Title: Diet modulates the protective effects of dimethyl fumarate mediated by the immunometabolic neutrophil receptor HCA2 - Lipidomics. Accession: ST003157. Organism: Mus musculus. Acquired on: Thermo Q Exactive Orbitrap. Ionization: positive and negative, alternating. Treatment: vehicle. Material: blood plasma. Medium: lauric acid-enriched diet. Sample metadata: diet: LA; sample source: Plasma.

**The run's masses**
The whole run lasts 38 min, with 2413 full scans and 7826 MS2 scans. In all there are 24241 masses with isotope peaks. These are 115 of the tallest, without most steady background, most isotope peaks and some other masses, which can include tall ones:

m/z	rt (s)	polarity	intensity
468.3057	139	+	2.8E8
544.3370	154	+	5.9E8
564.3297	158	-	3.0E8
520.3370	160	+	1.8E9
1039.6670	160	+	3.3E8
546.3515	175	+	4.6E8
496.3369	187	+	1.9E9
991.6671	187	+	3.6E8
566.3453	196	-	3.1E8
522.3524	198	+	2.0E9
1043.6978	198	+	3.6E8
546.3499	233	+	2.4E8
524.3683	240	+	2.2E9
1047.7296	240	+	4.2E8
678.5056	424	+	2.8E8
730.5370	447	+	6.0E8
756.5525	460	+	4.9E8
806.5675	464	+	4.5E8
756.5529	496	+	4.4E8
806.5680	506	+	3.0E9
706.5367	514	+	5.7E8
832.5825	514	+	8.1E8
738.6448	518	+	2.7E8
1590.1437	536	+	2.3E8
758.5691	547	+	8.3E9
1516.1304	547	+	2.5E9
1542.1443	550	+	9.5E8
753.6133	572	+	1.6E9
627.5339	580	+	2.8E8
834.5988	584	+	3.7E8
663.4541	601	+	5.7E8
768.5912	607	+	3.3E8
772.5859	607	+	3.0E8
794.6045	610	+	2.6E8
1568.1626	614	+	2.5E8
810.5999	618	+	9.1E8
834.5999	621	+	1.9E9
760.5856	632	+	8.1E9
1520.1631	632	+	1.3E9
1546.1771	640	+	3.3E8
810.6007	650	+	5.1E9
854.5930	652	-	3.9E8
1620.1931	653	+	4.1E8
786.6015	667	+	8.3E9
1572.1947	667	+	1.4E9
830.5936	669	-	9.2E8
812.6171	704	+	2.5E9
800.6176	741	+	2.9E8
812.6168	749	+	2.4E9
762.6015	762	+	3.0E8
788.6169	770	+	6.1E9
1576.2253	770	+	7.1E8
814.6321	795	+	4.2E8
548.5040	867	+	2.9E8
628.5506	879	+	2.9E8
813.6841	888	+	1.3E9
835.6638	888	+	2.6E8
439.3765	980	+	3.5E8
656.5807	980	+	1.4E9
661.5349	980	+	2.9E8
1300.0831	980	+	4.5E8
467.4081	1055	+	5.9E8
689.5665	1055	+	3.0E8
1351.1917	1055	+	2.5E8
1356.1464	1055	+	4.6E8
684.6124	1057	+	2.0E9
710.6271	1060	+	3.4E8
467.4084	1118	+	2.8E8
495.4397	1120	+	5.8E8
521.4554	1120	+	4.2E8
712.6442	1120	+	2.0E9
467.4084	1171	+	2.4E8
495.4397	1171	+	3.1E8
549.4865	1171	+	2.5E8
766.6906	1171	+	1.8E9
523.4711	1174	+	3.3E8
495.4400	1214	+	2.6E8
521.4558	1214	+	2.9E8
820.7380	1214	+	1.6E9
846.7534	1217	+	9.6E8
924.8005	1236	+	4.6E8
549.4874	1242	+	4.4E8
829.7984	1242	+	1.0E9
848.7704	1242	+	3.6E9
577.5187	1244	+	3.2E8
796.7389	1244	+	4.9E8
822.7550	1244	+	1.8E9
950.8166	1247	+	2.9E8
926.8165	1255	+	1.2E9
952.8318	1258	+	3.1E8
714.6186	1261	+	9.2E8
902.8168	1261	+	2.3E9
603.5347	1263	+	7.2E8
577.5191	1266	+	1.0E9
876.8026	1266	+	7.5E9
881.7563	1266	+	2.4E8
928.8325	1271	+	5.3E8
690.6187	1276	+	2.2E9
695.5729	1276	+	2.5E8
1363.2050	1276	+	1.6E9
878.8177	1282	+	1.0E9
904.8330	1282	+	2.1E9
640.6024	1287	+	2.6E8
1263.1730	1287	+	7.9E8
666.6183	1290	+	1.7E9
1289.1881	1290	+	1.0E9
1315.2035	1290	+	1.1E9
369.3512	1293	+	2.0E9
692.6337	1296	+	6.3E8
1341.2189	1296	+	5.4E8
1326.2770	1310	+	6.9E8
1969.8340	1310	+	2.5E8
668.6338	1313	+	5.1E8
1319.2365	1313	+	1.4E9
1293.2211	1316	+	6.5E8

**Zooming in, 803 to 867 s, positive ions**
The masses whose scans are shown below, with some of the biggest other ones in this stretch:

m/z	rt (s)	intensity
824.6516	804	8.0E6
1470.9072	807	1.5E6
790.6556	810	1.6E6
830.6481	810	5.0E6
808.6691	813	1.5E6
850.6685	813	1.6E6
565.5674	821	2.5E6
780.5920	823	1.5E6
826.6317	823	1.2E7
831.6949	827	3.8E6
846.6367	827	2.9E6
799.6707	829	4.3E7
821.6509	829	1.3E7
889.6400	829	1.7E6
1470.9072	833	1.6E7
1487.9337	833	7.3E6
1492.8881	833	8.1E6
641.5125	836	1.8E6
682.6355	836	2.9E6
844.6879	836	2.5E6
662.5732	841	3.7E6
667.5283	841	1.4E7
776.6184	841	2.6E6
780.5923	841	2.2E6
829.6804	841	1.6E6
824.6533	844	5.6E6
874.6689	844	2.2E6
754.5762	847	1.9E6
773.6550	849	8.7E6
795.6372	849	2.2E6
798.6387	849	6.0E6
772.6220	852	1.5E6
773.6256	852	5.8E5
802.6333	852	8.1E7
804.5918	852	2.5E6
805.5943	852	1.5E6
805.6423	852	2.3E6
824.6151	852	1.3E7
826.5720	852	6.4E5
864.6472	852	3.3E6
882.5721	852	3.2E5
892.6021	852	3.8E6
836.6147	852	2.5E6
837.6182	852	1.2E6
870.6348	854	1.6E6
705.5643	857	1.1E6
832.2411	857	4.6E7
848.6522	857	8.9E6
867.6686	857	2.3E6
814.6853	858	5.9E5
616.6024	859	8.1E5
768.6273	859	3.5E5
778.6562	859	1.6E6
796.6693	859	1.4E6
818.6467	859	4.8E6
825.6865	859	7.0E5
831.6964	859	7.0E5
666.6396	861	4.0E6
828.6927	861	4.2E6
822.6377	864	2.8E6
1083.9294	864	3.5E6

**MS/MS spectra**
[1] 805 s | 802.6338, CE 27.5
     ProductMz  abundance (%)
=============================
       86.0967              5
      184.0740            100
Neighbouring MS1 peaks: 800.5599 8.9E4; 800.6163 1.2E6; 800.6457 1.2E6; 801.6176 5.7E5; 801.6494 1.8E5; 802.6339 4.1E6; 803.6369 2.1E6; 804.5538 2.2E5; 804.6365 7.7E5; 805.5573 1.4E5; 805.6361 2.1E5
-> Fragments are those of a phosphatidylcholine. Mass fits PC 37:1, C45H88NO8P, as [M+H]+.
Assigned peaks:
  m/z 184.0740 C5H15NO4P+
  m/z 86.0967 C5H12N+

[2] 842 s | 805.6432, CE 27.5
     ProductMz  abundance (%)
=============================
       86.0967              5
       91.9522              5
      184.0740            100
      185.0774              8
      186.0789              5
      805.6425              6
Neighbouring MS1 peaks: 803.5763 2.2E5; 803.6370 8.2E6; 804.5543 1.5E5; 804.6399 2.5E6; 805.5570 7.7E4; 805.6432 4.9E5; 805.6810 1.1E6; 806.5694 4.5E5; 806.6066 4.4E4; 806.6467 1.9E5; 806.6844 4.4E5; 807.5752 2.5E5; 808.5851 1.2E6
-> A weak lead: PC 36:1, C44H86NO8P, [M+NH4]+. Another ion of the same compound would help confirm this. Confidence 0.56. The spectrum may be mixed.
Assigned peaks:
  m/z 805.6425 C44H90N2O8P+ precursor
  m/z 184.0740 C5H15NO4P+
  m/z 86.0967 C5H12N+

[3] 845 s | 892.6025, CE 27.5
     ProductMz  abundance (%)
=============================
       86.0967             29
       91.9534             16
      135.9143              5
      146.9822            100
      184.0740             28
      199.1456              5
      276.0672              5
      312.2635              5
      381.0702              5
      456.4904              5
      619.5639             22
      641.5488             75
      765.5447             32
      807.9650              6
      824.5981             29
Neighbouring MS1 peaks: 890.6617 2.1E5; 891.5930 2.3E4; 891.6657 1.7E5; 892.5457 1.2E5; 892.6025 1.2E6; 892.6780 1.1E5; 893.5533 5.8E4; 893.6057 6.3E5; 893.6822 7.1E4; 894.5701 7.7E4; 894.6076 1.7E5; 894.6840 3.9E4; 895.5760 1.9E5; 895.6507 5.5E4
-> Best ion formula, uncertain: C48H88NNaO10P+. Another ion of the same compound would help confirm this. Confidence 0.63.
Assigned peaks:
  m/z 276.0672 C17H10NO3+
  m/z 146.9822 C2H5NaO4P+
  m/z 86.0967 C5H12N+

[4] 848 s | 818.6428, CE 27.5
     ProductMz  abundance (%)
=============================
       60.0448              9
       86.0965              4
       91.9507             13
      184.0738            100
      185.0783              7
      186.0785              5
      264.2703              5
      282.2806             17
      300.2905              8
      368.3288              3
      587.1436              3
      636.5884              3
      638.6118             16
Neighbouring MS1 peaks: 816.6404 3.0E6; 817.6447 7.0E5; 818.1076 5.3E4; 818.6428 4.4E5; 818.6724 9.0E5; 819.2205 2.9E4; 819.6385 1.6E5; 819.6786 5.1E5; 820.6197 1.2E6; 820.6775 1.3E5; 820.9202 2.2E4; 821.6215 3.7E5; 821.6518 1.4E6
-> Ion formula C47H90NNaO6P+; adduct and structure open. Another ion of the same compound would help confirm this. Confidence 0.97.
Assigned peaks:
  m/z 300.2905 C18H38NO2+
  m/z 282.2806 C18H36NO+
  m/z 264.2703 C18H34N+
  m/z 60.0448 C2H6NO+

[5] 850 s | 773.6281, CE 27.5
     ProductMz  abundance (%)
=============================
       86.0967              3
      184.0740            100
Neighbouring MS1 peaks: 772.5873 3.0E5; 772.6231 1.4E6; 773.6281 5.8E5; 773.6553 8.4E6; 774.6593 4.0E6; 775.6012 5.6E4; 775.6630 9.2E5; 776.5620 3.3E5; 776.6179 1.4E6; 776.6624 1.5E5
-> Likely the lipid PC O-36:2 (C44H86NO7P, [M+H]+). What was isolated is the M+1 isotope of that ion. Confidence 0.71. The spectrum may be mixed.

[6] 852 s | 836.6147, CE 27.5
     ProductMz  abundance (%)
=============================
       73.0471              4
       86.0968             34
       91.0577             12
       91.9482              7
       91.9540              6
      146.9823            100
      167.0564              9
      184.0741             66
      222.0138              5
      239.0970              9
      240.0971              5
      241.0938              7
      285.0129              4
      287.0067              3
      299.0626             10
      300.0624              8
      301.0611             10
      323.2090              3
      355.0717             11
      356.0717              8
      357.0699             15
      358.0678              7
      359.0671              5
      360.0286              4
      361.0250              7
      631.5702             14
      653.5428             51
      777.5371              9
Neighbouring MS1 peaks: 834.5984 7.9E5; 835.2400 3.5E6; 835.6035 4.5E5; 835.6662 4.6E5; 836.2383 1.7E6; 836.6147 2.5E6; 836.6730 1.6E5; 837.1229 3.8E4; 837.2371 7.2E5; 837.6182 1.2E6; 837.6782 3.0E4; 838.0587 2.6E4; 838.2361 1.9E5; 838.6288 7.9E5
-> Best ion formula, uncertain: C48H87NO8P+. This scan alone may not settle the call. Confidence 0.72.
Assigned peaks:
  m/z 631.5702 C41H75O4+
  m/z 301.0611 C16H14O4P+
  m/z 300.0624 C12H15NO6P+
  m/z 184.0741 C5H15NO4P+
  m/z 86.0968 C5H12N+

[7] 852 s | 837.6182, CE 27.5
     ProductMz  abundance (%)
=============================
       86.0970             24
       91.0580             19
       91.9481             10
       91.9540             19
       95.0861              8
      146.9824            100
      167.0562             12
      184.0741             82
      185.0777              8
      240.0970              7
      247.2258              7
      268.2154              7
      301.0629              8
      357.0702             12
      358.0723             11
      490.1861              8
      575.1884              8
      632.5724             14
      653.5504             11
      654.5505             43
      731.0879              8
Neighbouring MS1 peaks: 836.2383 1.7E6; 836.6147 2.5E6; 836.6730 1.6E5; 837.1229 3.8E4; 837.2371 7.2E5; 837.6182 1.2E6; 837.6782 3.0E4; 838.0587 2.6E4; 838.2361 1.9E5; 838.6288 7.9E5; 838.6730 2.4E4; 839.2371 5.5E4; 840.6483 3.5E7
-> Best ion formula, uncertain: C48H87NO8P+. What was isolated is the M+1 isotope of that ion.

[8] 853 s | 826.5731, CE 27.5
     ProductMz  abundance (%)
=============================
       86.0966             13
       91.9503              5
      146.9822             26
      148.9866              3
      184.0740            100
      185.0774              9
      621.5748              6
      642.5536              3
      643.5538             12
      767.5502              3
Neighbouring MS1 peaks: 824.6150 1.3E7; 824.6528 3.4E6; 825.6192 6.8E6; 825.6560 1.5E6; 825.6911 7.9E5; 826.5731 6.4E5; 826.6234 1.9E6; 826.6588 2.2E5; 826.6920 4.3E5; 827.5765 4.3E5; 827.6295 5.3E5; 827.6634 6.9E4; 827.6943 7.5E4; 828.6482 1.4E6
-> Ion formula C47H82NNaO7P+; adduct and structure open. Confidence 0.91. Likely class: Glycerophospholipids. Another ion of the same compound would help confirm this.
Assigned peaks:
  m/z 146.9822 C2H5NaO4P+
  m/z 86.0966 C5H12N+

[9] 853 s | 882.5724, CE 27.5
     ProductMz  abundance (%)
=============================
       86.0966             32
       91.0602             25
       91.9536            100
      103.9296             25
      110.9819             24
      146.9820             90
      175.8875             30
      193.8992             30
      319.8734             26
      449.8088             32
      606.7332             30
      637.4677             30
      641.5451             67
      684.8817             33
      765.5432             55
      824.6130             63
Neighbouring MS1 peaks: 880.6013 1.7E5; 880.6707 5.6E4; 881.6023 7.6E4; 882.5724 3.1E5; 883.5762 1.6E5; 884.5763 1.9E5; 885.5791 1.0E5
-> Best ion formula, uncertain: C48H87KNNaO7P+. Another ion of the same compound would help confirm this. Much of the strong signal is not assigned to this ion.

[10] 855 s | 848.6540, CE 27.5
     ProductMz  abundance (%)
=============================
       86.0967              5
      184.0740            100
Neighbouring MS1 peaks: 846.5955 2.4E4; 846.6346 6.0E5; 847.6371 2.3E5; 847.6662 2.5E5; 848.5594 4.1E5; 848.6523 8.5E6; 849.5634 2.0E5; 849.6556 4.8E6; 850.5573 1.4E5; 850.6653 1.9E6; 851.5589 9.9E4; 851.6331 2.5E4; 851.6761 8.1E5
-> Likely formula C50H90NO7P ([M+H]+, ion C50H91NO7P+). Confidence 0.81. Likely class: Glycerophospholipids.
Assigned peaks:
  m/z 184.0740 C5H15NO4P+
  m/z 86.0967 C5H12N+

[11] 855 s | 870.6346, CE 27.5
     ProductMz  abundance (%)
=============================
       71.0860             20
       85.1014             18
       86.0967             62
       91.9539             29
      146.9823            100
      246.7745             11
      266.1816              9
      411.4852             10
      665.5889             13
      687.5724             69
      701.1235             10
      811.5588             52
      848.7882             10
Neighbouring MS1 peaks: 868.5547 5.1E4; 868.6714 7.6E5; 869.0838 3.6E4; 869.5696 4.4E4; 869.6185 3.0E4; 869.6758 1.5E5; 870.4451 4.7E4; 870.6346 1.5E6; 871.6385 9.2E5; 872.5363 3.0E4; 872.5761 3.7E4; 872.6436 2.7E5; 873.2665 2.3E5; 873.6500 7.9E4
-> Elutes with scan 10, and the two masses fit one molecule, C50H90NO7P, as [M+H]+ there and [M+Na]+ here. Likely the lipid PC O-42:6 (C50H90NO7P, [M+Na]+). Another ion of the same compound would help confirm this. Confidence 0.75.
Assigned peaks:
  m/z 811.5588 C47H81NaO7P+ loss of C3H9N
  m/z 146.9823 C2H5NaO4P+
  m/z 86.0967 C5H12N+
  m/z 85.1014 C6H13+
  m/z 71.0860 C5H11+

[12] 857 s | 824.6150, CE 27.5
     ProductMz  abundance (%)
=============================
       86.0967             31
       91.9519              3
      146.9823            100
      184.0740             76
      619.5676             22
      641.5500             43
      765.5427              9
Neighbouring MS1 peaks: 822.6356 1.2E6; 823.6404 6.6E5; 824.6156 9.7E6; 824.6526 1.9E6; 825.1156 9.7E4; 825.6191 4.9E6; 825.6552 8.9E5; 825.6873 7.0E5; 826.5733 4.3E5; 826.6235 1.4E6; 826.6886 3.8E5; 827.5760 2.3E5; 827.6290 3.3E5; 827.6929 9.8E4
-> This mass peaks at the same time as that of scan 1, and together they fit one molecule, C45H88NO8P, as [M+H]+ there and [M+Na]+ here. That would make the ion C45H88NNaO8P+.
Assigned peaks:
  m/z 765.5427 C42H79NaO8P+ loss of C3H9N
  m/z 146.9823 C2H5NaO4P+
  m/z 86.0967 C5H12N+

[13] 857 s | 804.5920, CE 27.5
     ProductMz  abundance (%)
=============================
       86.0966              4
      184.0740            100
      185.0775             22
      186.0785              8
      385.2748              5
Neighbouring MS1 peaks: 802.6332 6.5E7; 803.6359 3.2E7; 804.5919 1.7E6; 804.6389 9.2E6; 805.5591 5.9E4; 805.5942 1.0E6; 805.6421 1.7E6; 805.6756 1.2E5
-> Likely formula C47H82NO7P ([M+H]+, ion C47H83NO7P+). Confidence 0.97. Likely class: Glycerophospholipids.
Assigned peaks:
  m/z 184.0740 C5H15NO4P+
  m/z 86.0966 C5H12N+

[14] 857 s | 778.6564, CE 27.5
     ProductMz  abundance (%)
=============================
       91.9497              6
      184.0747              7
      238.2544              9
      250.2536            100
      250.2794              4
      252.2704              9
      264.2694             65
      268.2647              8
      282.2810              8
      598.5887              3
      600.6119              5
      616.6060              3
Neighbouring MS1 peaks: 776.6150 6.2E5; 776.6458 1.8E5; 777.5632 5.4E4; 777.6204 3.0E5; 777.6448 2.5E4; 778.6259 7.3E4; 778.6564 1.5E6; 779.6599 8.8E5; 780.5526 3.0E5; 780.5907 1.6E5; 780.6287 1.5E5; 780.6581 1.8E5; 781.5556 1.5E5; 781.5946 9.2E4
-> Likely formula C47H89NO8 ([M+H-H2O]+, ion C47H88NO7+). Confidence 0.97.
Assigned peaks:
  m/z 600.6119 C41H78NO+ loss of C6H10O6
  m/z 282.2810 C18H36NO+
  m/z 268.2647 C17H34NO+
  m/z 264.2694 C18H34N+
  m/z 252.2704 C17H34N+
  m/z 250.2536 C17H32N+
  m/z 238.2544 C16H32N+
  m/z 184.0747 C12H10NO+

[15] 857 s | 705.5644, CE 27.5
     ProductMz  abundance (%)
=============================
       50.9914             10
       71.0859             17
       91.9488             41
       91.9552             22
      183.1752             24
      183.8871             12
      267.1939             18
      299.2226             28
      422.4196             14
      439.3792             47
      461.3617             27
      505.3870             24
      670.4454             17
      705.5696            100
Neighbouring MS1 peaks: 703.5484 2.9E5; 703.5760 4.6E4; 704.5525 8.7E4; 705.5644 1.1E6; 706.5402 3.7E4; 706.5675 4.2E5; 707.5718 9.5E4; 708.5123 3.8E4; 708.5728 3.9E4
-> A weak lead: PE O-34:1, C39H78NO7P, [M+H]+. What was isolated is the M+1 isotope of that ion. Confidence 0.52.

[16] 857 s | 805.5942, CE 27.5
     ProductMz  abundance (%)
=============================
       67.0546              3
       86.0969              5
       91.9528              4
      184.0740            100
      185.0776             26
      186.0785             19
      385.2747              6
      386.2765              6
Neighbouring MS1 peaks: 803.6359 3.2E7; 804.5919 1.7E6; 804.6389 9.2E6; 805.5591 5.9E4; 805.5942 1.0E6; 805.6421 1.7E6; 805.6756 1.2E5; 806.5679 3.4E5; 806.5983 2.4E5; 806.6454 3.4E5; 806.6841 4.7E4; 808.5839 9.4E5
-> Best ion formula, uncertain: C47H83NO7P+. The spectrum may be mixed.

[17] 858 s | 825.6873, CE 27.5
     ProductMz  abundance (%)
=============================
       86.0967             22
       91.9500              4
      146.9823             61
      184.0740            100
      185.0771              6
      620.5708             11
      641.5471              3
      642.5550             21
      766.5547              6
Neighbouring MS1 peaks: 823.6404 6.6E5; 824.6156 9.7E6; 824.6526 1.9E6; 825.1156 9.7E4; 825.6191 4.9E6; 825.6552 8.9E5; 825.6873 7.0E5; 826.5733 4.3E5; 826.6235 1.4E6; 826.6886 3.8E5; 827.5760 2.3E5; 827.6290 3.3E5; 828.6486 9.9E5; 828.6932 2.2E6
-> A weak lead: SM 43:3;O2, C48H93N2O6P, [M+H]+. Confidence 0.62. The spectrum may be mixed.
Assigned peaks:
  m/z 620.5708 C36H79NO4P+
  m/z 184.0740 C5H15NO4P+
  m/z 86.0967 C5H12N+

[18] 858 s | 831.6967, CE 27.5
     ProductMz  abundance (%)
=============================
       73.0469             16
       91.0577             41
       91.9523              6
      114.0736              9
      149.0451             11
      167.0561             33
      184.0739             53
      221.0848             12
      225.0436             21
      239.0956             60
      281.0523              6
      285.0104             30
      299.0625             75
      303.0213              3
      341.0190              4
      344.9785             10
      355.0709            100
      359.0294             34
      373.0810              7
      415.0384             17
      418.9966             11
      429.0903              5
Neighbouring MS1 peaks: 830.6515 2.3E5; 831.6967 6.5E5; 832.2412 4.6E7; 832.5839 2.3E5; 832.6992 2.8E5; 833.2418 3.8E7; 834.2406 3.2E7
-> Reads as siloxane background ion. Confidence 0.95. The spectrum may be mixed.

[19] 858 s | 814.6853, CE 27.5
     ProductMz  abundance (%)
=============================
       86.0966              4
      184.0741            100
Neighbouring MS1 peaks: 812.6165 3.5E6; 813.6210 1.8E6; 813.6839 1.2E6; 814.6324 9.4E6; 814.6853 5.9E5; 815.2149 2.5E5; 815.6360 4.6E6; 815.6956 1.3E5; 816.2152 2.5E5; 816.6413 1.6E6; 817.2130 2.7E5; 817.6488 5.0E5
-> [M+H]+ of SM 42:2;O2, C47H93N2O6P. What was isolated is the M+1 isotope of that ion. Confidence 0.93. The spectrum may be mixed.

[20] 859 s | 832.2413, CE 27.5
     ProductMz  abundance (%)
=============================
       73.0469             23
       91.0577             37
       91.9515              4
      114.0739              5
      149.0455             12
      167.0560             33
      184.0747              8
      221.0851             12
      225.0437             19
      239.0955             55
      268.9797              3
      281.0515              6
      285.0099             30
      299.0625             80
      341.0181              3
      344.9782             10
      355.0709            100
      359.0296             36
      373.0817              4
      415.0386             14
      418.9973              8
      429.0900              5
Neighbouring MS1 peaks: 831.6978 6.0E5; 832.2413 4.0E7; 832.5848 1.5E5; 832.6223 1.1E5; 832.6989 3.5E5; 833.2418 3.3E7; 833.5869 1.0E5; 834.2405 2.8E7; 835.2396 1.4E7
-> Reads as siloxane background ion. Confidence 0.95.

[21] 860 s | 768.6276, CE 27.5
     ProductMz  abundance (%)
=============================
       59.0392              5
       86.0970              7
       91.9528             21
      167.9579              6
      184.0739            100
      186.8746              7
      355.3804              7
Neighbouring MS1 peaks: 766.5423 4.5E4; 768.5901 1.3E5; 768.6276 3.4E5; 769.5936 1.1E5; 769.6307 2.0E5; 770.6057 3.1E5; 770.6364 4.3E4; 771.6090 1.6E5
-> Best ion formula, uncertain: C45H87NO6P+.
Assigned peaks:
  m/z 184.0739 C5H15NO4P+
  m/z 86.0970 C5H12N+

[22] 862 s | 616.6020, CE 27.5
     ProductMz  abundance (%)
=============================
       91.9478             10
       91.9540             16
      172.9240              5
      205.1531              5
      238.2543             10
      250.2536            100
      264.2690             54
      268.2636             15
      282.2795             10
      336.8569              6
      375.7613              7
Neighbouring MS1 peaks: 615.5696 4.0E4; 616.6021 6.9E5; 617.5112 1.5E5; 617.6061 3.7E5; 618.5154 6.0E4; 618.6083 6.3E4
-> ceramide; Cer 41:2;O2; C41H79NO3; [M+H-H2O]+.
Assigned peaks:
  m/z 282.2795 C18H36NO+
  m/z 268.2636 C17H34NO+
  m/z 264.2690 C18H34N+
  m/z 250.2536 C17H32N+
  m/z 238.2543 C16H32N+

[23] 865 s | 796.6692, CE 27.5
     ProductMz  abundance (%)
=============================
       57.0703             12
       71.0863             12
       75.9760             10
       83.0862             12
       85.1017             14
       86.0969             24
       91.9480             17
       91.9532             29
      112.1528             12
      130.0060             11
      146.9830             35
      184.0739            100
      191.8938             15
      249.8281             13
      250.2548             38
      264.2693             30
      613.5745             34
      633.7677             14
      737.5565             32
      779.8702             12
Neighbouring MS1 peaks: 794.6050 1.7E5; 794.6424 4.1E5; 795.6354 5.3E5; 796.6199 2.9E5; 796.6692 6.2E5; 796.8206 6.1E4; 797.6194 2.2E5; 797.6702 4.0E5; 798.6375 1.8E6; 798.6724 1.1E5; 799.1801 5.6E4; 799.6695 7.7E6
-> By mass alone: 86.0969 C5H12N+, 85.1017 C6H13+, 83.0862 C6H11+, 71.0863 C5H11+, 57.0703 C4H9+.

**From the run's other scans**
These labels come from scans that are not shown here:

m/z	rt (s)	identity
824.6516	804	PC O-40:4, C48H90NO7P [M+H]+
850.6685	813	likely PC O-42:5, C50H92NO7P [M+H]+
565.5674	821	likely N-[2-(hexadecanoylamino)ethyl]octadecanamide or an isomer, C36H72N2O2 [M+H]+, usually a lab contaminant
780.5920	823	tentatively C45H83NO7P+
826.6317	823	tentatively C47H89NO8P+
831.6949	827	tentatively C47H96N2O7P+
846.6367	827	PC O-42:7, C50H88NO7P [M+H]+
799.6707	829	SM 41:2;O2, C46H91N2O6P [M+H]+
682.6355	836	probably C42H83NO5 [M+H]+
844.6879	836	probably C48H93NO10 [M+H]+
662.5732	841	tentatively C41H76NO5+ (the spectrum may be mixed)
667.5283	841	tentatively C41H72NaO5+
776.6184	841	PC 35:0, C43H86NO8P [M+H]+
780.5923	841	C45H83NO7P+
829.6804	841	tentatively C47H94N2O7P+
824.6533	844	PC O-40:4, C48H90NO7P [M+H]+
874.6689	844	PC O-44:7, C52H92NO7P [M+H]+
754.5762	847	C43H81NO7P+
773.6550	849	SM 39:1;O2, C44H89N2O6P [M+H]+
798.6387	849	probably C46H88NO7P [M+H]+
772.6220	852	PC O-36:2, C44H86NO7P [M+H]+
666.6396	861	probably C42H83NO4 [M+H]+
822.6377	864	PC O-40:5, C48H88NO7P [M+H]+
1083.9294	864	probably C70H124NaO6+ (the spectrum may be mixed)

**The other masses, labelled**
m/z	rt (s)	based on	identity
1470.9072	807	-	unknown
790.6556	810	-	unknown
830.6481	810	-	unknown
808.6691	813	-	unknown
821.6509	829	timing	probably [M+Na]+ of the molecule that gives 799.6707 (SM 41:2;O2)
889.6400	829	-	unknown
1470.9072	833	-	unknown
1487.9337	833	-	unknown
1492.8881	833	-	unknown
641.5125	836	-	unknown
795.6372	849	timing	probably [M+Na]+ of the molecule that gives 773.6550 (SM 39:1;O2)
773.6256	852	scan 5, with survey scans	probably an isotope peak of 772.6220
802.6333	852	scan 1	PC 37:1, C45H88NO8P [M+H]+
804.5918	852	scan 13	probably C47H82NO7P [M+H]+
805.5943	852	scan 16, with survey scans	probably an isotope peak of 804.5918
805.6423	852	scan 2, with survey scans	probably an isotope peak of 802.6333, and not the ion that its scan alone suggests
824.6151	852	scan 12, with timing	probably [M+Na]+ of the molecule that gives 802.6333 (PC 37:1)
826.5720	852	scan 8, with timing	probably [M+Na]+ of the molecule that gives 804.5918 (C47H82NO7P)
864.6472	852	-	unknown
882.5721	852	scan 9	tentatively C48H87KNNaO7P+ (the spectrum may be mixed)
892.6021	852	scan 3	tentatively C48H88NNaO10P+
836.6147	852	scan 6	tentatively C48H87NO8P+
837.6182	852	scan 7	perhaps an isotope peak of C48H87NO8P+
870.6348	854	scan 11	likely PC O-42:6, C50H90NO7P [M+Na]+
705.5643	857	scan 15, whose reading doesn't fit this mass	unknown
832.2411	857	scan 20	probably a siloxane background ion
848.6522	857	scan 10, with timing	probably [M+H]+ of the molecule that gives 870.6348 (likely PC O-42:6)
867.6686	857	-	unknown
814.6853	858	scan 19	perhaps an isotope peak of C47H94N2O6P+
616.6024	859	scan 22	Cer 41:2;O2, C41H79NO3 [M+H-H2O]+
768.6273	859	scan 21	tentatively C45H87NO6P+
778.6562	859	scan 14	probably C47H89NO8 [M+H-H2O]+
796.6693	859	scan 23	unknown
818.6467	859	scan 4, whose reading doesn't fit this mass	unknown
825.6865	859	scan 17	tentatively SM 43:3;O2, C48H93N2O6P [M+H]+ (the spectrum may be mixed)
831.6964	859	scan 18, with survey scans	probably an isotope peak of 828.6927
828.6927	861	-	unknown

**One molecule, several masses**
- At 829 s, 2 masses probably come from one molecule, SM 41:2;O2 (C46H91N2O6P): 799.6707 [M+H]+ and 821.6509 [M+Na]+.
- At 849 s, 2 masses probably come from one molecule, SM 39:1;O2 (C44H89N2O6P): 773.6550 [M+H]+ and 795.6372 [M+Na]+.
- At 852 s, 2 masses probably come from one molecule, PC 37:1 (C45H88NO8P): 802.6333 [M+H]+ and 824.6151 [M+Na]+.
- At 852 s, 2 masses probably come from one molecule, C47H82NO7P: 804.5918 [M+H]+ and 826.5720 [M+Na]+.
- At 854 s, 2 masses probably come from one molecule, likely PC O-42:6 (C50H90NO7P): 870.6348 [M+Na]+ and 848.6522 [M+H]+.